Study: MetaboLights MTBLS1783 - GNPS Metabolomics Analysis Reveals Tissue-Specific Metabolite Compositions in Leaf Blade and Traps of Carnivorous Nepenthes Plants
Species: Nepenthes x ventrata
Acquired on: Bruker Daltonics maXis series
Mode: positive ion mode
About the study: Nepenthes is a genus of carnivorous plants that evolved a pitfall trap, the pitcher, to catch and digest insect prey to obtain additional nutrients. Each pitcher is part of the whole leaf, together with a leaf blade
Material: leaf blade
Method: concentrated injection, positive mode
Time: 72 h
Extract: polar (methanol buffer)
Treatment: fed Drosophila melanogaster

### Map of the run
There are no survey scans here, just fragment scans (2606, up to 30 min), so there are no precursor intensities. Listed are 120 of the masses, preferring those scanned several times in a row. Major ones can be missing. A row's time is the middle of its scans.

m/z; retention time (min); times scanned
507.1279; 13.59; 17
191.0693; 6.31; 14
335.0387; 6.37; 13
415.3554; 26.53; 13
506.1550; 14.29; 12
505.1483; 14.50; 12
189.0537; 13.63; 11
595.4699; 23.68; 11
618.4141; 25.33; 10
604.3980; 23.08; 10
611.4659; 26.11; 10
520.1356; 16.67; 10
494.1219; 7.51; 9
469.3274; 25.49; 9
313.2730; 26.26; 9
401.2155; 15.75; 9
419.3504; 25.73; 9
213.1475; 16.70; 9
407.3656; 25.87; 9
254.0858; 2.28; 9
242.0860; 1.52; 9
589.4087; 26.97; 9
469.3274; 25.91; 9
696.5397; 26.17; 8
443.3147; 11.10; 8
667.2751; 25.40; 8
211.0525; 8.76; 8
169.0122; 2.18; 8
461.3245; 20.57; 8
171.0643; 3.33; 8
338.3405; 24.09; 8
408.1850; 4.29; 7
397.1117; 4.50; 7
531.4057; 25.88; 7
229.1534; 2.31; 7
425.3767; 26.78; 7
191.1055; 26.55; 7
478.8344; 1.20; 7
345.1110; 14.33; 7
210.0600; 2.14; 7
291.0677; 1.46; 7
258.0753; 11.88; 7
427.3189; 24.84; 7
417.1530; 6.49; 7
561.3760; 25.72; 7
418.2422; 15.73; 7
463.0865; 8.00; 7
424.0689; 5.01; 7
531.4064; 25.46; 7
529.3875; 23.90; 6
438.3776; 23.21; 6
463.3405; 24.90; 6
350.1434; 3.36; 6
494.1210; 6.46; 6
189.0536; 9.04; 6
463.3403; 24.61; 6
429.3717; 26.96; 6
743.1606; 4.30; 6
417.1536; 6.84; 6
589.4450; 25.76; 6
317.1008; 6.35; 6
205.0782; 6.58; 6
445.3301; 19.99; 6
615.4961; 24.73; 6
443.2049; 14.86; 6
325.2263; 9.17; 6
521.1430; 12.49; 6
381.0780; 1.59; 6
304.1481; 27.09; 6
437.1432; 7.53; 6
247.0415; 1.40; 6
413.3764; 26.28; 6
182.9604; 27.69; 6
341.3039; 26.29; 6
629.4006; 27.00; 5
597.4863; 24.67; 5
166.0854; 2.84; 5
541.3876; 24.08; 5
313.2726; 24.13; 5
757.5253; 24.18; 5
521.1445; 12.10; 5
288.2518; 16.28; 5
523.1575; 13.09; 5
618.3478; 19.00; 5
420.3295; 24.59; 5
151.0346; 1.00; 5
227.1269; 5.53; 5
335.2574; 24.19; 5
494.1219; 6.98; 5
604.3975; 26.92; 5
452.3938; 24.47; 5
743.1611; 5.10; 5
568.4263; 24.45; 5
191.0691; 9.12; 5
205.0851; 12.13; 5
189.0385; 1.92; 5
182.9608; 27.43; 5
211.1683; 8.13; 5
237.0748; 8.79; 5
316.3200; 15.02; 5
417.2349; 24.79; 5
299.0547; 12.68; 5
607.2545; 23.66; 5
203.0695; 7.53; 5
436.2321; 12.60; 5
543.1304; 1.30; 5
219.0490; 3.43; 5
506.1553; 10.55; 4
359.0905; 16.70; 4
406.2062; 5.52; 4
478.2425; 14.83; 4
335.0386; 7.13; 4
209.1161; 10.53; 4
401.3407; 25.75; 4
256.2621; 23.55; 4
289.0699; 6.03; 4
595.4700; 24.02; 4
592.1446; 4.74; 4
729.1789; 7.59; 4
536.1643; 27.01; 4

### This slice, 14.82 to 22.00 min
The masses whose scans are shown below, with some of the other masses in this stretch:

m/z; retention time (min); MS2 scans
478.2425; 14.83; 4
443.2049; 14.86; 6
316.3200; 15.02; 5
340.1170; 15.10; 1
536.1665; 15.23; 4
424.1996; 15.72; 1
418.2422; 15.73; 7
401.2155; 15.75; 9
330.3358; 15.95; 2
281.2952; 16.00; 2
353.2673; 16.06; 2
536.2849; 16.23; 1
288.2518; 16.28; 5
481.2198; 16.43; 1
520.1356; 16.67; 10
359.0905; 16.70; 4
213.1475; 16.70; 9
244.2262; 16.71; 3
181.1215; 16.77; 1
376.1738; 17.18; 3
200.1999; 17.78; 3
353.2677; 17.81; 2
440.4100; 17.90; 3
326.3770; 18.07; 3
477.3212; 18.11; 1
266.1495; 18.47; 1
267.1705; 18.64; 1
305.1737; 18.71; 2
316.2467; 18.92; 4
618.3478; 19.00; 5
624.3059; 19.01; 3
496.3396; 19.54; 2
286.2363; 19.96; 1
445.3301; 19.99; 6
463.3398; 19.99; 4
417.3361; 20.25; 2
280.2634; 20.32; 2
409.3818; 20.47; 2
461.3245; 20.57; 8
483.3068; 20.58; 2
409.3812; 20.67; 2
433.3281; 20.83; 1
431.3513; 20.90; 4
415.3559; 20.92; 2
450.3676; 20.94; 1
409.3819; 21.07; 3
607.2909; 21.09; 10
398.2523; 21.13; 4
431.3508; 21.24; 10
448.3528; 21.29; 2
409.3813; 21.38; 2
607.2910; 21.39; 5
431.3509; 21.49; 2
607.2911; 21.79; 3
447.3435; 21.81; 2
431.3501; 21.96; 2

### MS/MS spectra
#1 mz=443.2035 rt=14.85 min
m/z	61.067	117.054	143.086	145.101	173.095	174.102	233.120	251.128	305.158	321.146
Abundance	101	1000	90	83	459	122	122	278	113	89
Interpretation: Best ion formula, uncertain: C25H31O7+. A better scan would help confirm this. Confidence 0.68.
Peaks: 117.054 = C5H9O3+ | 143.086 = C11H11+ | 145.101 = C11H13+ | 251.128 = C14H19O4+ | 305.158 = C14H25O7+ | 321.146 = C21H21O3+

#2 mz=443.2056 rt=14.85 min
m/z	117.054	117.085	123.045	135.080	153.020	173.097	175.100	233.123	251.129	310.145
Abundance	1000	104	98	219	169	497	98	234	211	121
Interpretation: Best ion formula, uncertain: C25H31O7+. A better scan would help confirm this.

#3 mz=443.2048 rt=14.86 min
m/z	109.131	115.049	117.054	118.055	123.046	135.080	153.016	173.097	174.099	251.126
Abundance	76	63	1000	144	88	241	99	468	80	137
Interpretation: Best ion formula, uncertain: C25H31O7+. A better scan would help confirm this. Confidence 0.71.
Peaks: 117.054 = C5H9O3+ | 135.080 = C9H11O+

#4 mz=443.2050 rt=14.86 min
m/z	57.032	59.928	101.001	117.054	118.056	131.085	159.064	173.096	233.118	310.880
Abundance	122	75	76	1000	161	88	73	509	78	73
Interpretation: Best ion formula, uncertain: C25H31O7+. Confidence 0.59.
Peaks: 117.054 = C5H9O3+ | 131.085 = C10H11+ | 159.064 = C7H11O4+ | 173.096 = C12H13O+
Candidates for C25H30O7 [M+H]+, with the chance of each: CC=C(C)C(=O)OC1CC(C)=C2C(=O)C=C(C)C2C2OC(=O)C(C)(OC(=O)C(C)=CC)C12 19% | something else 81%

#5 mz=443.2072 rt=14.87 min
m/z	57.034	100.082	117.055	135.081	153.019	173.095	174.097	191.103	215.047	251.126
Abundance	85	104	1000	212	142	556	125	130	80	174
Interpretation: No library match. No formula scored well. Fragments with one fitting formula: 117.055 C5H9O3+, 57.034 C3H5O+.

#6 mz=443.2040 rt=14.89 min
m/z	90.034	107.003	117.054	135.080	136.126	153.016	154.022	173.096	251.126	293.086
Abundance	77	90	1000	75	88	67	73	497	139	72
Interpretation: Best ion formula, uncertain: C25H31O7+. A better scan would help confirm this. Confidence 0.71.
Peaks: 117.054 = C5H9O3+ | 135.080 = C9H11O+ | 173.096 = C12H13O+

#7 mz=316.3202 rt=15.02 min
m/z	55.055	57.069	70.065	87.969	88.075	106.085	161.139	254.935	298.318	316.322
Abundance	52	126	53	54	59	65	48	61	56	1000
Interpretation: C19H42NO2+; most likely C19H41NO2 as [M+H]+. No structure assigned.

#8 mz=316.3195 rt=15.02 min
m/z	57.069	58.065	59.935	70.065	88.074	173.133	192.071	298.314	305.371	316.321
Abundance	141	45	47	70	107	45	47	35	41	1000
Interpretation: C19H42NO2+; most likely C19H41NO2 as [M+H]+. No structure assigned. Confidence 0.86.
Peaks: 57.069 = C4H9+ | 58.065 = C3H8N+ | 70.065 = C4H8N+ | 88.074 = C4H10NO+ | 316.321 = precursor
Candidates, with the chance of each: FA 19:0, CCCCCCCCCCCCCCCCCCC(=O)O as [M+NH4]+ 19% | 2-[2-hydroxyethyl(pentadecyl)amino]ethanol, CCCCCCCCCCCCCCCN(CCO)CCO as [M+H]+ 7% | something else 74%

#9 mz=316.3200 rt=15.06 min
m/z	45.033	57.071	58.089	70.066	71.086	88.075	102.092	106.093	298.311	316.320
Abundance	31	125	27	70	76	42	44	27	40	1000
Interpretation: C19H42NO2+; most likely C19H41NO2 as [M+H]+. No structure assigned. Confidence 0.95.
Peaks: 45.033 = C2H5O+ | 70.066 = C4H8N+ | 71.086 = C5H11+ | 88.075 = C4H10NO+ | 102.092 = C5H12NO+ | 298.311 = C19H40NO+ (H2O lost) | 316.320 = precursor
Candidates, with the chance of each: 2-[2-hydroxyethyl(pentadecyl)amino]ethanol, CCCCCCCCCCCCCCCN(CCO)CCO as [M+H]+ 34% | FA 19:0, CCCCCCCCCCCCCCCCCCC(=O)O as [M+NH4]+ 12% | Methyl stearate, CCCCCCCCCCCCCCCCCC(=O)OC as [M+NH4]+ 7% | something else 47%

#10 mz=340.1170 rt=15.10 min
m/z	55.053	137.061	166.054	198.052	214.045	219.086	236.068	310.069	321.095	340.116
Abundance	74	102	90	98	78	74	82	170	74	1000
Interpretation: Best ion formula, uncertain: C19H18NO5+.

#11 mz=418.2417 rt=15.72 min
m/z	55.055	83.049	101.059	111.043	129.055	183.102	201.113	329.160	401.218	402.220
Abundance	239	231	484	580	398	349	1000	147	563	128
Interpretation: The ion is C20H36NO8+. This ion alone may not settle the call. Confidence 0.95.
Peaks: 55.055 = C4H7+ | 83.049 = C5H7O+ | 101.059 = C5H9O2+ | 111.043 = C6H7O2+ | 129.055 = C6H9O3+ | 183.102 = C10H15O3+ | 329.160 = C16H25O7+ (C4H11NO lost)

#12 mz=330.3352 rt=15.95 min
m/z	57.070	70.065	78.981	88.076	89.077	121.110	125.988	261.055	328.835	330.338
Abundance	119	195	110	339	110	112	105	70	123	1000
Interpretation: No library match. No formula scored well. Fragments with one fitting formula: 88.076 C4H10NO+, 70.065 C4H8N+, 57.070 C4H9+. Possible markers: 70.065 (proline immonium).

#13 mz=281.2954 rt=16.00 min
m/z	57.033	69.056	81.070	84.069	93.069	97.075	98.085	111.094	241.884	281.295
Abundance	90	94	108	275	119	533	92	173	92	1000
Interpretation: Best ion formula, uncertain: C18H37N2+. A better scan would help confirm this.

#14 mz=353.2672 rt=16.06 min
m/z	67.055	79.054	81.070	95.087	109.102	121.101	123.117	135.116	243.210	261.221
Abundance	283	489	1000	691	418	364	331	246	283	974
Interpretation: Likely the lipid MG 18:3 (C21H36O4, [M+H]+). Confidence 0.89.
Peaks: 67.055 = C5H7+ | 79.054 = C6H7+ | 81.070 = C6H9+ | 121.101 = C9H13+ | 123.117 = C9H15+ | 135.116 = C10H15+ | 243.210 = C18H27+ | 261.221 = C18H29O+ (C3H8O3 lost)

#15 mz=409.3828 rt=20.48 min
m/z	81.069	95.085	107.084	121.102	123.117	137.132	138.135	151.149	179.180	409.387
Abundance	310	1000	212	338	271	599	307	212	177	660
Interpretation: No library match. No formula scored well. Fragments with one fitting formula: 137.132 C10H17+, 123.117 C9H15+, 95.085 C7H11+, 81.069 C6H9+.

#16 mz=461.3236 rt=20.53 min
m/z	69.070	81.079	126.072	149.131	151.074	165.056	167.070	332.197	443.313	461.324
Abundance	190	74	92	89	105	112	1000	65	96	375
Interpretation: Best ion formula, uncertain: C28H45O5+. Confidence 0.85.
Peaks: 69.070 = C5H9+ | 149.131 = C11H17+ | 151.074 = C9H11O2+ | 167.070 = C9H11O3+ | 443.313 = C28H43O4+ (H2O lost) | 461.324 = precursor

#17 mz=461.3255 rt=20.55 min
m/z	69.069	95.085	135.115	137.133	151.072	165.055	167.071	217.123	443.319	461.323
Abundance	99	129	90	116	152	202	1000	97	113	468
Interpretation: Best ion formula, uncertain: C28H45O5+. A better scan would help confirm this. Confidence 0.90.
Peaks: 69.069 = C5H9+ | 95.085 = C7H11+ | 137.133 = C10H17+ | 167.071 = C9H11O3+ | 217.123 = C14H17O2+ | 461.323 = precursor

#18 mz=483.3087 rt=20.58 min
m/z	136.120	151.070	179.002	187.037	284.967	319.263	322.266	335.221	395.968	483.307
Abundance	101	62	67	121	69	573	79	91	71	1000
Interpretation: Best ion formula, uncertain: C28H44NaO5+. This ion alone may not settle the call. Confidence 0.87.
Peaks: 319.263 = C21H35O2+ | 322.266 = C24H34+• | 335.221 = C20H31O4+ | 483.307 = precursor

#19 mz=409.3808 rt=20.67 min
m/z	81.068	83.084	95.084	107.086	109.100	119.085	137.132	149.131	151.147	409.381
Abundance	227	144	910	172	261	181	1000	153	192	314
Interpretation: The ion is C30H49+. A better scan would help confirm this. Confidence 0.96.
Peaks: 95.084 = C7H11+ | 107.086 = C8H11+ | 109.100 = C8H13+ | 119.085 = C9H11+ | 137.132 = C10H17+ | 149.131 = C11H17+ | 151.147 = C11H19+ | 409.381 = precursor

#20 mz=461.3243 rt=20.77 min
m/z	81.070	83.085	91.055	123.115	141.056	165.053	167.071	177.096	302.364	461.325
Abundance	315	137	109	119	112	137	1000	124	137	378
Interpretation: Best ion formula, uncertain: C28H45O5+.

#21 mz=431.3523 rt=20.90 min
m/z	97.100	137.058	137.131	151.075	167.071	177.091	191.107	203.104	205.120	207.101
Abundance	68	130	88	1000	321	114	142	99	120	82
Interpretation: The ion is C28H47O3+. A better scan would help confirm this. Confidence 0.95.
Peaks: 137.131 = C10H17+ | 151.075 = C9H11O2+ | 177.091 = C11H13O2+ | 191.107 = C12H15O2+ | 207.101 = C12H15O3+

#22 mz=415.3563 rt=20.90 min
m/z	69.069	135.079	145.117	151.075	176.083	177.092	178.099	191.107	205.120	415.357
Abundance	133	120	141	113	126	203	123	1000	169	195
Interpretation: Best ion formula, uncertain: C28H47O2+. A better scan would help confirm this. Confidence 0.76.
Peaks: 69.069 = C5H9+ | 151.075 = C9H11O2+ | 176.083 = C11H12O2+• | 178.099 = C11H14O2+• | 191.107 = C12H15O2+ | 415.357 = precursor
Candidates for C28H46O2 [M+H]+, with the chance of each: dehydro-gamma-tocopherol, Cc1c(O)cc2c(c1C)OC(C)(CCCC(C)CCCC(C)CCCC(C)C)C=C2 15% | CC(=CCC1=CC(=O)C(C)=C(C)C1=O)CCCC(C)CCCC(C)CCCC(C)C 4% | CC(C)=CCCC(C)CCCC(C)CCCC1(C)CCc2cc(O)c(C)c(C)c2O1 4% | something else 77%

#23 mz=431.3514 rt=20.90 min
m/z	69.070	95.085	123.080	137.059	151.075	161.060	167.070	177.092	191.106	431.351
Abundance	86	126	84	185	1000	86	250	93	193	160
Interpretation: Best ion formula, uncertain: C28H47O3+. A better scan would help confirm this. Confidence 0.89.
Peaks: 69.070 = C5H9+ | 95.085 = C7H11+ | 123.080 = C8H11O+ | 137.059 = C8H9O2+ | 151.075 = C9H11O2+ | 161.060 = C10H9O2+ | 167.070 = C9H11O3+ | 191.106 = C12H15O2+ | 431.351 = precursor

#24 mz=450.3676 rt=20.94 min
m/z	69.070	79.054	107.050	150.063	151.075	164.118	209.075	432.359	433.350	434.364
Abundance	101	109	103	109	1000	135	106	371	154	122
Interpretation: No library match. Formula candidates: C26H48N3O3+ 0.72; C24H53NO4P+ 0.17. Top candidate: [M+H]+ of C26H47N3O3. Assuming C26H48N3O3+: fragment formulas: 432.359 C26H46N3O2+, 164.118 C9H14N3+, 151.075 C9H11O2+, 79.054 C6H7+, 69.070 C5H9+. Neutral losses: H2O to 432.359.

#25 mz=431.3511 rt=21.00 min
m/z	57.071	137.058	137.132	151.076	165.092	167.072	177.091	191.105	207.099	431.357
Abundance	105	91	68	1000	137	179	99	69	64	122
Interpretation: Best ion formula, uncertain: C28H47O3+. Confidence 0.67.
Peaks: 137.132 = C10H17+ | 151.076 = C9H11O2+ | 177.091 = C11H13O2+

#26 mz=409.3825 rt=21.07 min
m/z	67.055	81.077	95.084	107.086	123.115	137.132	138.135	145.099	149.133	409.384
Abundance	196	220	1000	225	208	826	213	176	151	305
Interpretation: The ion is C30H49+. A better scan would help confirm this.

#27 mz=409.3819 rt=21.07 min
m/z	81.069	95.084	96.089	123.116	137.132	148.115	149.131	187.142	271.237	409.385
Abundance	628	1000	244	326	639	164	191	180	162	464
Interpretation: Best ion formula, uncertain: C30H49+.

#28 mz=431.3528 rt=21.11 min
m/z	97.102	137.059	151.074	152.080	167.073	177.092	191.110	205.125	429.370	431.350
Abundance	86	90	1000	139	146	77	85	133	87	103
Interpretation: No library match. Formula candidates: C25H51O3S+ 0.11. Fragments with one fitting formula: 97.102 C7H13+.

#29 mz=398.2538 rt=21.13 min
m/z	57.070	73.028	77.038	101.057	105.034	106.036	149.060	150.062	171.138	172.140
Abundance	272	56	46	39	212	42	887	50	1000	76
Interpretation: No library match. Formula candidates: C21H36NO6+ 0.11. Fragments with one fitting formula: 171.138 C10H19O2+, 73.028 C3H5O2+, 57.070 C4H9+.

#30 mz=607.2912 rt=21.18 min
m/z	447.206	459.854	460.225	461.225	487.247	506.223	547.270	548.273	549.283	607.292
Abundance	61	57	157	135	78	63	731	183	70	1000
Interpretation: Best ion formula, uncertain: C36H39N4O5+. A better scan would help confirm this. Confidence 0.77.
Peaks: 447.206 = C30H27N2O2+ | 460.225 = C32H30NO2+ | 506.223 = C35H28N3O+ | 547.270 = C34H35N4O3+ (C2H4O2 lost) | 549.283 = C34H37N4O3+ (C2H2O2 lost) | 607.292 = precursor

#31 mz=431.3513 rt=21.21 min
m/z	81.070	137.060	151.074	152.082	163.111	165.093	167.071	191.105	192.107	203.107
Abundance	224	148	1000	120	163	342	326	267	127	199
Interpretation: Best ion formula, uncertain: C28H47O3+. Confidence 0.59.
Peaks: 81.070 = C6H9+ | 137.060 = C8H9O2+ | 151.074 = C9H11O2+ | 152.082 = C9H12O2+• | 163.111 = C11H15O+ | 203.107 = C13H15O2+

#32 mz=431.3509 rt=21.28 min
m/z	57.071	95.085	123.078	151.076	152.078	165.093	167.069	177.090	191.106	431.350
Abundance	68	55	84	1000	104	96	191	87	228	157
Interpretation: The ion is C28H47O3+. A better scan would help confirm this. Confidence 0.96.
Peaks: 57.071 = C4H9+ | 95.085 = C7H11+ | 151.076 = C9H11O2+ | 167.069 = C9H11O3+ | 191.106 = C12H15O2+ | 431.350 = precursor

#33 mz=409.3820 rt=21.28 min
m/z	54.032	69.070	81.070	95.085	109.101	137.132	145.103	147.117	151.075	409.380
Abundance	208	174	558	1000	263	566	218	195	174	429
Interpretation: Best ion formula, uncertain: C30H49+. Confidence 0.86.
Peaks: 69.070 = C5H9+ | 81.070 = C6H9+ | 95.085 = C7H11+ | 109.101 = C8H13+ | 137.132 = C10H17+ | 147.117 = C11H15+ | 409.380 = precursor
Candidates for C30H50O [M+H-H2O]+, with the chance of each: 3-Epilupeol, C=C(C)C1CCC2(C)CCC3(C)C(CCC4C5(C)CCC(O)C(C)(C)C5CCC43C)C12 26% | something else 74%

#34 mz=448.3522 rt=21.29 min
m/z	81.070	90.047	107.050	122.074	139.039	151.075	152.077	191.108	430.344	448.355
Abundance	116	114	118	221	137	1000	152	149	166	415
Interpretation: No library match. Formula candidates: C26H46N3O3+ 0.65; C24H51NO4P+ 0.33. Top candidate: [M+H]+ of C26H45N3O3. Assuming C26H46N3O3+: assigned ions: 430.344 C26H44N3O2+, 151.075 C9H11O2+, 139.039 C7H7O3+, 81.070 C6H9+. Neutral losses: H2O to 430.344.

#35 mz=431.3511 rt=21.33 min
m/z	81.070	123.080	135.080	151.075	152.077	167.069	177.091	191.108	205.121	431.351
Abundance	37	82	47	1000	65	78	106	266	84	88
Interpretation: Best ion formula, uncertain: C28H47O3+. Confidence 0.82.
Peaks: 123.080 = C8H11O+ | 135.080 = C9H11O+ | 151.075 = C9H11O2+ | 167.069 = C9H11O3+ | 177.091 = C11H13O2+ | 205.121 = C13H17O2+ | 431.351 = precursor
Candidates for C28H46O3 [M+H]+, with the chance of each: Cc1c(O)cc2c(c1C)OC(C)(CCCC(C)CCCC(C)CCCC(C)C=O)CC2 (in silico) 13% | Cc1c(O)cc2c(c1C)OC(C)(CCCC(C)CCCC(C)CCC1OC1(C)C)CC2 (in silico) 4% | something else 83%

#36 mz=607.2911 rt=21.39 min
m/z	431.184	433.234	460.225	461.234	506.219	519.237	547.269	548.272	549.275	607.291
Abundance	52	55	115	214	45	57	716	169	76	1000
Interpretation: Best ion formula, uncertain: C36H39N4O5+. A better scan would help confirm this. Confidence 0.84.
Peaks: 460.225 = C32H30NO2+ | 461.234 = C30H29N4O+ | 519.237 = C32H31N4O3+ (C4H8O2 lost) | 547.269 = C34H35N4O3+ (C2H4O2 lost) | 607.291 = precursor

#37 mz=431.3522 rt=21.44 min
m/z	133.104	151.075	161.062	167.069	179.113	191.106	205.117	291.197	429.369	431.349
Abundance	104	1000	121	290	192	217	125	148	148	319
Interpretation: Best ion formula, uncertain: C28H47O3+. A better scan would help confirm this. Confidence 0.85.
Peaks: 151.075 = C9H11O2+ | 167.069 = C9H11O3+ | 191.106 = C12H15O2+ | 431.349 = precursor

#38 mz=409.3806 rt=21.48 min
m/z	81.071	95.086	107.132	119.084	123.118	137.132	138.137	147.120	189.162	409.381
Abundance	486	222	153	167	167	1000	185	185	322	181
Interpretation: Best ion formula, uncertain: C30H49+. Confidence 0.57.
Peaks: 81.071 = C6H9+ | 95.086 = C7H11+ | 119.084 = C9H11+ | 137.132 = C10H17+ | 189.162 = C14H21+ | 409.381 = precursor

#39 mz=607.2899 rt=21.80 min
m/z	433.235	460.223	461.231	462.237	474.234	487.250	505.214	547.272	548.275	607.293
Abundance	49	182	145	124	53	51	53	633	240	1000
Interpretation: Best ion formula, uncertain: C36H39N4O5+. Confidence 0.80.
Peaks: 433.235 = C28H33O4+ | 460.223 = C27H30N3O4+ | 462.237 = C27H32N3O4+ | 607.293 = precursor
Candidates for C36H38N4O5 [M+H]+, with the chance of each: C=Cc1c(C)c2cc3nc(c4c5[nH]c(cc6nc(cc1[nH]2)C(C)=C6CC)c(C)c5=C(O)C4C(=O)OC)C(CCC(=O)OC)C=3C 7% | C=CC1=C(C)c2cc3[nH]c(cc4c(CCC(=O)O)c(C)c(cc5nc(cc1n2)C(C)=C5C=C)n4CCO)c(CCC(=O)O)c3C 3% | something else 90%

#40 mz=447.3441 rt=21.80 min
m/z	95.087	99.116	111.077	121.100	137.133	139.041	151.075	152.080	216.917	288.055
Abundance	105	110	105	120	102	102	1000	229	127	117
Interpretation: Best ion formula, uncertain: C28H47O4+. Confidence 0.57. Class: Prenol lipids.
Peaks: 99.116 = C7H15+ | 137.133 = C10H17+ | 151.075 = C9H11O2+
Candidates for C28H46O4 [M+H]+, with the chance of each: 13'-Carboxy-gamma-tocopherol, Cc1c(O)cc2c(c1C)OC(C)(CCCC(C)CCCC(C)CCCC(C)C(=O)O)CC2 20% | something else 80%

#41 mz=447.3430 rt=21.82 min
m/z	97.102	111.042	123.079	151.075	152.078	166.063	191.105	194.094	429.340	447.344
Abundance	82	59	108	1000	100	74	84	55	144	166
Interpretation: Best ion formula, uncertain: C26H48NaO4+. Confidence 0.68.
Peaks: 97.102 = C7H13+ | 111.042 = C4H8NaO2+ | 123.079 = C8H11O+ | 151.075 = C9H11O2+ | 191.105 = C12H15O2+ | 447.344 = precursor
Candidates for C26H48O4 [M+Na]+, with the chance of each: DINCH, CC(C)CCCCCCOC(=O)C1CCCCC1C(=O)OCCCCCCC(C)C 26% | something else 74%

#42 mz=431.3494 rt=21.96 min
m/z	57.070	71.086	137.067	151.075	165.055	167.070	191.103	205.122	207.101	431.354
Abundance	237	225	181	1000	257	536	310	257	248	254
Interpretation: Best ion formula, uncertain: C28H47O3+. Confidence 0.81.
Peaks: 57.070 = C4H9+ | 71.086 = C5H11+ | 151.075 = C9H11O2+ | 165.055 = C9H9O3+ | 167.070 = C9H11O3+ | 205.122 = C13H17O2+ | 207.101 = C12H15O3+ | 431.354 = precursor

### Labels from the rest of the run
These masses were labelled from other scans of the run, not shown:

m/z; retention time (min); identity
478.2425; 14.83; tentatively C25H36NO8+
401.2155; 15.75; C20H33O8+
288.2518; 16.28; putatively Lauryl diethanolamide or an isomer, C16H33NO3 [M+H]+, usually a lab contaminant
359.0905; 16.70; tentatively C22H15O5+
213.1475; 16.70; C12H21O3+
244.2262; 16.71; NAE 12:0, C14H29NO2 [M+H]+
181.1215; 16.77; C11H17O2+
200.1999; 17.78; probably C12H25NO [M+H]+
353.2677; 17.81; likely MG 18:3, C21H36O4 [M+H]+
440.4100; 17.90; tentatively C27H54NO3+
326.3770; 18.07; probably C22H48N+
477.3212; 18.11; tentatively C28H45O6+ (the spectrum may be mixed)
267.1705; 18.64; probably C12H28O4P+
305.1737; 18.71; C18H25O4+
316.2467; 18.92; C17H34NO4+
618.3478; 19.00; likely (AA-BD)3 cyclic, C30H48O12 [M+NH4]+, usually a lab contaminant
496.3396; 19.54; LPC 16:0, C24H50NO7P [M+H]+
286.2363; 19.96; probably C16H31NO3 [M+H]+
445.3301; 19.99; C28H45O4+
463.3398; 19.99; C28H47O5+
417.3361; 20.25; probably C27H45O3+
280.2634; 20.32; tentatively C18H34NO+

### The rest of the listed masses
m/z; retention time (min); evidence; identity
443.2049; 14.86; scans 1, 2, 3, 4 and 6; tentatively C25H31O7+
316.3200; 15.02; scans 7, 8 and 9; probably C19H41NO2 [M+H]+
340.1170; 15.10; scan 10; tentatively C19H18NO5+
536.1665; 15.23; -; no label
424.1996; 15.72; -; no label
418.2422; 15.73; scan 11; probably C20H36NO8+
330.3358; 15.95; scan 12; no label
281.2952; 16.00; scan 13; tentatively C18H37N2+
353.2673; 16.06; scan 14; likely MG 18:3, C21H36O4 [M+H]+
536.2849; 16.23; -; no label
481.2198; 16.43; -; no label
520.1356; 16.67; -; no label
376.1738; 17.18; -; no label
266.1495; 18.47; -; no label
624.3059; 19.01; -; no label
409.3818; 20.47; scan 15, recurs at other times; no label (perhaps background, or a peak's tail)
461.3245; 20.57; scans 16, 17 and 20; tentatively C28H45O5+
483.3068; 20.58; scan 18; tentatively C28H44NaO5+
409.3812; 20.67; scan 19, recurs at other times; probably C30H49+ (perhaps background, or a peak's tail)
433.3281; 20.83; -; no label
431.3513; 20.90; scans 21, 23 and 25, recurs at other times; probably C28H47O3+ (perhaps background, or a peak's tail)
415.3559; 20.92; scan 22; tentatively C28H47O2+
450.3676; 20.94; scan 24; no label
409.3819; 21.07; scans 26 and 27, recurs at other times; probably C30H49+ (perhaps background, or a peak's tail)
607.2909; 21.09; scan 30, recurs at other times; tentatively C36H39N4O5+ (perhaps background, or a peak's tail)
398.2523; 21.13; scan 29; no label
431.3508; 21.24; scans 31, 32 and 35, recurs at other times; tentatively C28H47O3+ (perhaps background, or a peak's tail)
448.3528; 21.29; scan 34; no label
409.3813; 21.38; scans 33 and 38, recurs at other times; tentatively C30H49+ (perhaps background, or a peak's tail)
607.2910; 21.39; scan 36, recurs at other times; tentatively C36H39N4O5+ (perhaps background, or a peak's tail)
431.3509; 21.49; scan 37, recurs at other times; tentatively C28H47O3+ (perhaps background, or a peak's tail)
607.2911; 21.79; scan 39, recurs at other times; tentatively C36H39N4O5+ (perhaps background, or a peak's tail)
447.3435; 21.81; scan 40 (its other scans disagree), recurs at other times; tentatively C28H47O4+ (perhaps background, or a peak's tail)
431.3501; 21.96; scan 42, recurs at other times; tentatively C28H47O3+ (perhaps background, or a peak's tail)